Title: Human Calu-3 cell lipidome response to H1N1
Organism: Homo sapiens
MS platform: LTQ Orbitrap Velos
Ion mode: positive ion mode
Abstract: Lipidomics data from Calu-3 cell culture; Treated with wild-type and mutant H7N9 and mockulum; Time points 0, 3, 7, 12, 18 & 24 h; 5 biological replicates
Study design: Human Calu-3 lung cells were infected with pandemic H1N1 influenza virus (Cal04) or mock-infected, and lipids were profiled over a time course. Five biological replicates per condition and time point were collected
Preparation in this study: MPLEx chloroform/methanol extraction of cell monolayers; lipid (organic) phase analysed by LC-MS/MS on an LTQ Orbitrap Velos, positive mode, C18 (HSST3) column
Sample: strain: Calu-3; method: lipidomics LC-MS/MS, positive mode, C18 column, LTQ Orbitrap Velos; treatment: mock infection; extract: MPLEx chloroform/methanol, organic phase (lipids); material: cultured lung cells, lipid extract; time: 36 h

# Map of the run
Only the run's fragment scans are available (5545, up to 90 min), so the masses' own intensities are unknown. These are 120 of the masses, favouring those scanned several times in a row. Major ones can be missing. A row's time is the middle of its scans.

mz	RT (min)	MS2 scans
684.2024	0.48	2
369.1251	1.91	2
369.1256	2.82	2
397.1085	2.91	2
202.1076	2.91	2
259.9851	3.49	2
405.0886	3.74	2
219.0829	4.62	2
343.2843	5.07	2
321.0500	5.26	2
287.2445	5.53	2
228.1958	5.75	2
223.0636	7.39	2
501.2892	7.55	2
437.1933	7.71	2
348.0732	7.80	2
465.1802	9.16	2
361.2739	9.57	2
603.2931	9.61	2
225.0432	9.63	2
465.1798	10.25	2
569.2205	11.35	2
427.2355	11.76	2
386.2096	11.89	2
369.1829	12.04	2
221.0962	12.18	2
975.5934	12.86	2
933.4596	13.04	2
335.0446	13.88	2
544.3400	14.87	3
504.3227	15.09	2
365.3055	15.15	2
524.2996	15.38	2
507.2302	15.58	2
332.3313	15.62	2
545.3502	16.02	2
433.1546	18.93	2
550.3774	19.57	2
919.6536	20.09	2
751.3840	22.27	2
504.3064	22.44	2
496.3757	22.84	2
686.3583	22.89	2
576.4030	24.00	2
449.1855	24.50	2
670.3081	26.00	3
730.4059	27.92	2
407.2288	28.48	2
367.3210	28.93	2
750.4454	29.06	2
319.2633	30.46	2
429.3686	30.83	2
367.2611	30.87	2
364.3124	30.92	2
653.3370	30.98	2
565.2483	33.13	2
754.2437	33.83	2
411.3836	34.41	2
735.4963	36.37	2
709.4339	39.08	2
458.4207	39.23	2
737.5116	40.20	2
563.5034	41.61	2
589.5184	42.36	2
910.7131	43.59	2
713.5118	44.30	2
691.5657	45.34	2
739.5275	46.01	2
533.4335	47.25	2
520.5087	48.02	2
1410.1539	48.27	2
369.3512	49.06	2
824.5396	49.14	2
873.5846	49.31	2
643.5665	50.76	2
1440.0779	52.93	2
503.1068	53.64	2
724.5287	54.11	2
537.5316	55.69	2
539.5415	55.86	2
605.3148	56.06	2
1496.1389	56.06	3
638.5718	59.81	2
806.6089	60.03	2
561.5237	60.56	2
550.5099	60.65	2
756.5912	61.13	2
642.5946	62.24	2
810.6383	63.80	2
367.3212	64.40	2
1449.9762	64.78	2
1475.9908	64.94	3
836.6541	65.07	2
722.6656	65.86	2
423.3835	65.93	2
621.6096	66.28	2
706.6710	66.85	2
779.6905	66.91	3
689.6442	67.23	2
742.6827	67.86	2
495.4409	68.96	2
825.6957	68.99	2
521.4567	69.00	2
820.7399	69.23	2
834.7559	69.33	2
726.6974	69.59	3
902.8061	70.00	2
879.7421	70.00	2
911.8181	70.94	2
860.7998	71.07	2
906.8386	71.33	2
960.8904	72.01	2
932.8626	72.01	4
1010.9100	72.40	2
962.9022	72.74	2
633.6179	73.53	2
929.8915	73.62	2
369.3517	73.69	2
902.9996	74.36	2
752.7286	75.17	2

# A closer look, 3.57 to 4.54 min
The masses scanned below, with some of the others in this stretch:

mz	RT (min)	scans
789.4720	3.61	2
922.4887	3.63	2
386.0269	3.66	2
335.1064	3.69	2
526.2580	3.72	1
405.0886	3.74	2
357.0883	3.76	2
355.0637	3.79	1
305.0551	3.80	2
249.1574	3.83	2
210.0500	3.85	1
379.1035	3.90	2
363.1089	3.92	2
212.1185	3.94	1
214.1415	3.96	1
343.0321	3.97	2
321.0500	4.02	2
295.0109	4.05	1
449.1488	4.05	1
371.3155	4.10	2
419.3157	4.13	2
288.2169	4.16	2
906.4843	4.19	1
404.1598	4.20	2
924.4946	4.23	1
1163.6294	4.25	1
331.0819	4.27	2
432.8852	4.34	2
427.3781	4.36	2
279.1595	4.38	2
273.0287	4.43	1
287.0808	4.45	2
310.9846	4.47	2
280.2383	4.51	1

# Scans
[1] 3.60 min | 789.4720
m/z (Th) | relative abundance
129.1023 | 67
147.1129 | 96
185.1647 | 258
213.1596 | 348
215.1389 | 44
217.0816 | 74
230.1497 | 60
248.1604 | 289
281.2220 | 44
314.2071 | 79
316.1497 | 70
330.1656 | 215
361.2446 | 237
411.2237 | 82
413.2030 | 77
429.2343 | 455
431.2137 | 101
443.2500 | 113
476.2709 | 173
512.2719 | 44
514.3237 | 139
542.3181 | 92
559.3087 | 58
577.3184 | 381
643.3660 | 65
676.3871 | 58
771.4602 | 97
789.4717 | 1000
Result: Neutral losses: H2O to 771.4602. Low-mass fragments fit 147.1129 C6H15N2O2+, 129.1023 C6H13N2O+.

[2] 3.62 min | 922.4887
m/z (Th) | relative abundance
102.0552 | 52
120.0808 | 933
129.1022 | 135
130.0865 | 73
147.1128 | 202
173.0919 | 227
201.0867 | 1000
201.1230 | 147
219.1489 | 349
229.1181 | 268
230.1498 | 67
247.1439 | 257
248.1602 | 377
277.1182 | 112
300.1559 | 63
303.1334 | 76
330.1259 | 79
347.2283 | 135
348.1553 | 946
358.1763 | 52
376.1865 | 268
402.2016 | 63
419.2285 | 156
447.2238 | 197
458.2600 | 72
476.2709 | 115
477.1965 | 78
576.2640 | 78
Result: Ion formula probably C42H68N9O14+. Estimated probability 0.78.
Assigned peaks:
  102.0552: C4H8NO2+
  120.0808: C8H10N+
  129.1022: C6H13N2O+
  130.0865: C6H12NO2+
  147.1128: C6H15N2O2+
  173.0919: C7H13N2O3+
  201.0867: C8H13N2O4+
  201.1230: C9H17N2O3+
  219.1489: C13H19N2O+
  229.1181: C10H17N2O4+
  230.1498: C10H20N3O3+
  247.1439: C14H19N2O2+
  248.1602: C10H22N3O4+
  277.1182: C14H17N2O4+
  303.1334: C16H19N2O4+
  347.2283: C15H31N4O5+
  402.2016: C21H28N3O5+

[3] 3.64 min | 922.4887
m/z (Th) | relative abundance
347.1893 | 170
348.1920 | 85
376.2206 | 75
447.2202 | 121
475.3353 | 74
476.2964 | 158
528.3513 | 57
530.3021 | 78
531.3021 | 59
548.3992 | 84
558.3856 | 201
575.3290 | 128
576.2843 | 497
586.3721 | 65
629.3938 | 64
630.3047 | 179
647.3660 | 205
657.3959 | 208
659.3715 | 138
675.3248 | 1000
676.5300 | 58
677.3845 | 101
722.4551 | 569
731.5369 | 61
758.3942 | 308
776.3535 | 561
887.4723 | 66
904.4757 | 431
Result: Ion formula probably C42H68N9O14+. This scan alone may not settle the call. Estimated probability 0.77.
Assigned peaks:
  347.1893: C9H27N6O8+
  376.2206: C16H26N9O2+
  576.2843: C19H42N7O13+
  630.3047: C21H44N9O13+
  675.3248: C33H47N4O11+
  904.4757: C42H66N9O13+

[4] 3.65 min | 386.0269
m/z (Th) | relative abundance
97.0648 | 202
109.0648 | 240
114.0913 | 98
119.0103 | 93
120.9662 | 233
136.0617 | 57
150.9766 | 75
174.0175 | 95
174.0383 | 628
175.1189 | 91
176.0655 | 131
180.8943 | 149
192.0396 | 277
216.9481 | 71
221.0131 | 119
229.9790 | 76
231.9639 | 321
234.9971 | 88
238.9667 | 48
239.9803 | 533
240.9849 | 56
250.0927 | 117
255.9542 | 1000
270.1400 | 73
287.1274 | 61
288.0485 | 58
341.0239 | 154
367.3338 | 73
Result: Low-mass fragments fit 136.0617 C5H6N5+, 114.0913 C6H12NO+, 109.0648 C7H9O+, 97.0648 C6H9O+.

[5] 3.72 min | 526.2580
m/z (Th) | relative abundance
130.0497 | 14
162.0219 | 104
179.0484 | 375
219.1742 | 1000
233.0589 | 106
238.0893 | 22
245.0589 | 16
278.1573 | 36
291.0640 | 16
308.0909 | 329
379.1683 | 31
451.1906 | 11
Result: Ion C25H40N3O7S+, likely [M+H]+ of C25H39N3O7S; structure open. Estimated probability 0.94. Class: Carboxylic acids and derivatives.
Assigned peaks:
  162.0219: C5H8NO3S+
  219.1742: C15H23O+
  308.0909: C10H18N3O6S+

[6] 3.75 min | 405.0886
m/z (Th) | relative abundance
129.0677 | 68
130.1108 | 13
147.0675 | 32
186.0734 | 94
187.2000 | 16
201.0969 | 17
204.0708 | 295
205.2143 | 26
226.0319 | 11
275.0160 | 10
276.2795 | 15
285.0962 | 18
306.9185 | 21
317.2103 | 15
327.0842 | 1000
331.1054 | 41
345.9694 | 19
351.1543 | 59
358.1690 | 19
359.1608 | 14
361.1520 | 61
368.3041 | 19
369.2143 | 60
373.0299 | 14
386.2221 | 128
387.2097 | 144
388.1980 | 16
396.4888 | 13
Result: Ranked ion formulas (unconfirmed): C20H16F3N2O2S+, score 0.86. The first would be C20H15F3N2O2S as [M+H]+. Under C20H16F3N2O2S+: assigned ions: 331.1054 C18H14F3N2O+, 327.0842 C19H16FO2S+.

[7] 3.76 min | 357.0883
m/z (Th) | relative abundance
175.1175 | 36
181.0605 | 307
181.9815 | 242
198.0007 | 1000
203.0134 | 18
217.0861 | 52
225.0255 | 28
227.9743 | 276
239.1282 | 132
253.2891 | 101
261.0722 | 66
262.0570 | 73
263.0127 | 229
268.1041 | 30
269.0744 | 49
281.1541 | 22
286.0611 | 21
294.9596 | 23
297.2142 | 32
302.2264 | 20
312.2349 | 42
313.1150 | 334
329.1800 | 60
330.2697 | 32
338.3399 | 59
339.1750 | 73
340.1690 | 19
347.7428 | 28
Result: Likely Penicillin G, CC1(C)SC2C(NC(=O)Cc3ccccc3)C(=O)N2C1C(=O)O or a close isomer (C16H18N2O4S, [M+Na]+). This scan alone may not settle the call. Estimated probability 0.83.
Assigned peaks:
  181.0605: C8H9N2O3+
  217.0861: C13H13O3+
  239.1282: C14H18NNaO+•
  269.0744: C15H13N2OS+
  313.1150: C15H18N2NaO4+

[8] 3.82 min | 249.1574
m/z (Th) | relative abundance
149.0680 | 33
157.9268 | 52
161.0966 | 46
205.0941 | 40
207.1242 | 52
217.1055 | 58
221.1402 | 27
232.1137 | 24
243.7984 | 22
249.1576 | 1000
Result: Composition C12H22N2NaO2+; not identified further. This scan alone may not settle the call.

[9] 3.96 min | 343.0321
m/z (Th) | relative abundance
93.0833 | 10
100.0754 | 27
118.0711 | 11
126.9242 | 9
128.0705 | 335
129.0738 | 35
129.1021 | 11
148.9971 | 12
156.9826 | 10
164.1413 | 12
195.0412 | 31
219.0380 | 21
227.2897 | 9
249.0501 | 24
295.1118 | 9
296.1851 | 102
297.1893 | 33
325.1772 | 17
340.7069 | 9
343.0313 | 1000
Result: Low-mass fragments fit 128.0705 C6H10NO2+, 100.0754 C5H10NO+.

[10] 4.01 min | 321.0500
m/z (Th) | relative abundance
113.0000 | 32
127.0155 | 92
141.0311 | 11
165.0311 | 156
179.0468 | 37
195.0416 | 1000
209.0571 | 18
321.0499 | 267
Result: Ranked ion formulas (unconfirmed): C8H19O9P2+, score 0.87. The first would be C8H18O9P2 as [M+H]+. Under C8H19O9P2+: assigned product ions: 195.0416 C6H12O5P+, 165.0311 C5H10O4P+, 127.0155 C2H8O4P+.

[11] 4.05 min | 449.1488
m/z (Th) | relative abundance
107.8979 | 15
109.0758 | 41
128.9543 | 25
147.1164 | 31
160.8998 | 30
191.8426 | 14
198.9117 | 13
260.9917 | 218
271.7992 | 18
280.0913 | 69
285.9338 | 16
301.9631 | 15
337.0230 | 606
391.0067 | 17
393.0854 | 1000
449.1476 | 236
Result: Ranked ion formulas (unconfirmed): C20H25N4O6S+, score 0.46. Neutral losses: C4H8 to 393.0854.

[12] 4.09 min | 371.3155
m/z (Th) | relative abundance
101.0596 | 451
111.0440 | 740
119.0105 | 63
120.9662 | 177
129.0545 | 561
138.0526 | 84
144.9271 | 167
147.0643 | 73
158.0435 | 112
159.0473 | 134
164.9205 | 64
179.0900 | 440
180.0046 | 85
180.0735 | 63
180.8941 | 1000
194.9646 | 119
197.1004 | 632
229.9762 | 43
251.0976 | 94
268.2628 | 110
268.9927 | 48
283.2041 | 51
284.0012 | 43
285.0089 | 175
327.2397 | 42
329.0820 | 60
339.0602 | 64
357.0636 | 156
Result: Ion C22H43O4+, likely [M+H]+ of C22H42O4; structure open. Some main peaks are unassigned, so the spectrum may be mixed.

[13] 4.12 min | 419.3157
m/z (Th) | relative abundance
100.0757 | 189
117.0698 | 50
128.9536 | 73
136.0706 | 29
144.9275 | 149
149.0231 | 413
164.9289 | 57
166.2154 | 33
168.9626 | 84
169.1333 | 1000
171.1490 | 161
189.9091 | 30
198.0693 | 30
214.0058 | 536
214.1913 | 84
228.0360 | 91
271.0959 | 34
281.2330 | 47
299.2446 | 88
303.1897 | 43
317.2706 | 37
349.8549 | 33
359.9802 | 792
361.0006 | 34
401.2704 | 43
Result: Ion formula probably C26H43O4+. This scan alone may not settle the call. Some main peaks are unassigned, so the spectrum may be mixed.

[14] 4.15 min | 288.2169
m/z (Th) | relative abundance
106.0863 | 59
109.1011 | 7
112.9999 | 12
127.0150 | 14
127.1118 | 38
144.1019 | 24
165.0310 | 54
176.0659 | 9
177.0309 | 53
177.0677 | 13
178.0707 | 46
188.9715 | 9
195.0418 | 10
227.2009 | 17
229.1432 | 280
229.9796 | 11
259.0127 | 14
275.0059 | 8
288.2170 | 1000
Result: Ion formula probably C15H30NO4+. This scan alone may not settle the call. Estimated probability 0.69.
Assigned peaks:
  106.0863: C4H12NO2+
  127.1118: C8H15O+
  144.1019: C7H14NO2+
  227.2009: C14H27O2+
  229.1432: C12H21O4+
  288.2170: precursor
Possible structures for C15H26O4 [M+NH4]+ (probability):
  Ethylene brassylate, O=C1CCCCCCCCCCCC(=O)OCCO1, p=0.18
  not listed, p=0.82

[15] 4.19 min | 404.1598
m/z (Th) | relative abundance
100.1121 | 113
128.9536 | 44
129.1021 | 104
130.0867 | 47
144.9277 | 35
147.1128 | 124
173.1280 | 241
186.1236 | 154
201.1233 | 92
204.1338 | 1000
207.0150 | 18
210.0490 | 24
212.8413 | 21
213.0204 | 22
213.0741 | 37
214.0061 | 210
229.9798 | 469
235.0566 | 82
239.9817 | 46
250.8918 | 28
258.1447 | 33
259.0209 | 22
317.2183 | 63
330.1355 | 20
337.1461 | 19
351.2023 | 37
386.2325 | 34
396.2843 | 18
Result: Low-mass fragments fit 147.1128 C6H15N2O2+, 129.1021 C6H13N2O+, 100.1121 C6H14N+.

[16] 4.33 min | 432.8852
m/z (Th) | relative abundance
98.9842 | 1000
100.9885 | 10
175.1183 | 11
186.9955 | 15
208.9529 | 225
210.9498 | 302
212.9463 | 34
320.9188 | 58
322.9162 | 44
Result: Likely inorganic or metal-containing ion. Estimated probability 0.80.

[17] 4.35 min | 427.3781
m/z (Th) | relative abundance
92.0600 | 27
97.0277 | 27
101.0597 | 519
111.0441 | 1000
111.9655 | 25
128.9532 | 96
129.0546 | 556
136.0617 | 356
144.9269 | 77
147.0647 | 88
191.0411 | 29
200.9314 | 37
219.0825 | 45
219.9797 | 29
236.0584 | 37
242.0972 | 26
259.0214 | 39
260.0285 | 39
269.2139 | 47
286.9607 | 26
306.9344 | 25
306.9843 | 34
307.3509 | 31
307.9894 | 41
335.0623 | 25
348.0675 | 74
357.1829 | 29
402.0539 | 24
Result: Ranked ion formulas (unconfirmed): C26H51O4+, score 0.59. The first would be C26H50O4 as [M+H]+. Under C26H51O4+: assigned ions: 147.0647 C6H11O4+, 129.0546 C6H9O3+, 111.0441 C6H7O2+, 101.0597 C5H9O2+.

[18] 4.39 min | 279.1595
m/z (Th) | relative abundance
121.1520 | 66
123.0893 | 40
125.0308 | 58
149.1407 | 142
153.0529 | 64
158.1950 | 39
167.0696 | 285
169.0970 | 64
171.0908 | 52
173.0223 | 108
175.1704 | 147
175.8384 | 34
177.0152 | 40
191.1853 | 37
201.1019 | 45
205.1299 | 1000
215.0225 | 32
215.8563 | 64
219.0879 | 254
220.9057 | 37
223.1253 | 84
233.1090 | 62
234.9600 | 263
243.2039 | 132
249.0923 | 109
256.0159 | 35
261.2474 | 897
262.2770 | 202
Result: Ion formula probably C16H23O4+. This scan alone may not settle the call. Some main peaks are unassigned, so the spectrum may be mixed.

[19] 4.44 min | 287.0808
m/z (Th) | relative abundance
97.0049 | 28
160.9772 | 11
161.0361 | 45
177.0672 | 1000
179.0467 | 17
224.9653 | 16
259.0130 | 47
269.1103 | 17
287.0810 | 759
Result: Ion formula probably C9H21O6P2+. Estimated probability 0.67.
Assigned peaks:
  161.0361: C6H10O3P+
  177.0672: C7H14O3P+
  287.0810: precursor
Possible structures for C9H20O6P2 [M+H]+ (probability):
  CCC1(COP(C)(=O)OC)COP(C)(=O)OC1, p=0.28
  not listed, p=0.72

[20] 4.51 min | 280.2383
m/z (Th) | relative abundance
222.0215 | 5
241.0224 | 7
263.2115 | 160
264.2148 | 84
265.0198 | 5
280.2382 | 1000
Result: Ion C16H30N3O+, likely [M+H]+ of C16H29N3O; structure open. Estimated probability 0.89.
Assigned peaks:
  263.2115: C16H27N2O+
  280.2382: precursor

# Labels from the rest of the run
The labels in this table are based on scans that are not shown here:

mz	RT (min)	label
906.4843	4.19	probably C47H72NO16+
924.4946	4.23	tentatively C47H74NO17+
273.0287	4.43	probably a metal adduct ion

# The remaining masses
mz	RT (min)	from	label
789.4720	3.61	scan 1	unassigned
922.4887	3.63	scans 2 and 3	tentatively C42H68N9O14+
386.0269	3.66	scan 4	unassigned
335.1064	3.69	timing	probably [M+H]+ of the molecule that gives 357.0883 (likely Penicillin G or an isomer)
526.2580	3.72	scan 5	probably C25H39N3O7S [M+H]+
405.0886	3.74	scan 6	unassigned
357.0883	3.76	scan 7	likely Penicillin G or an isomer, C16H18N2O4S [M+Na]+
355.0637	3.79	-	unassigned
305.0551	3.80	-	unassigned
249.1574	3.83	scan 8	probably C12H22N2NaO2+
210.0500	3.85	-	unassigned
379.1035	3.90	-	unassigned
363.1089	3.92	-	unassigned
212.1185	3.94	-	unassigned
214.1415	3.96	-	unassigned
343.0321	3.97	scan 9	unassigned
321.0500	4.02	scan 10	unassigned
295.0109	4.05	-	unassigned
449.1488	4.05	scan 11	unassigned
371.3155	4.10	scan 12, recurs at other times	probably C22H42O4 [M+H]+ (the spectrum may be mixed) (perhaps background, or a peak's tail)
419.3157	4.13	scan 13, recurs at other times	tentatively C26H43O4+ (the spectrum may be mixed) (perhaps background, or a peak's tail)
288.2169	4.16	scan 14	tentatively C15H30NO4+
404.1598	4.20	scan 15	unassigned
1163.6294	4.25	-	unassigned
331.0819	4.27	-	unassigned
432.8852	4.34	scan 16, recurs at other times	probably an inorganic or metal-containing ion (perhaps background, or a peak's tail)
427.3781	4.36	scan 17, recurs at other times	unassigned (perhaps background, or a peak's tail)
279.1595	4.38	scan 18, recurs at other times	tentatively C16H23O4+ (the spectrum may be mixed) (perhaps background, or a peak's tail)
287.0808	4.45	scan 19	tentatively C9H21O6P2+
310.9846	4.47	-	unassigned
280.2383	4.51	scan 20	probably C16H29N3O [M+H]+

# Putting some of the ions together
- At 3.76 min, 2 masses probably come from one molecule, likely Penicillin G or an isomer (C16H18N2O4S): 357.0883 [M+Na]+ and 335.1064 [M+H]+.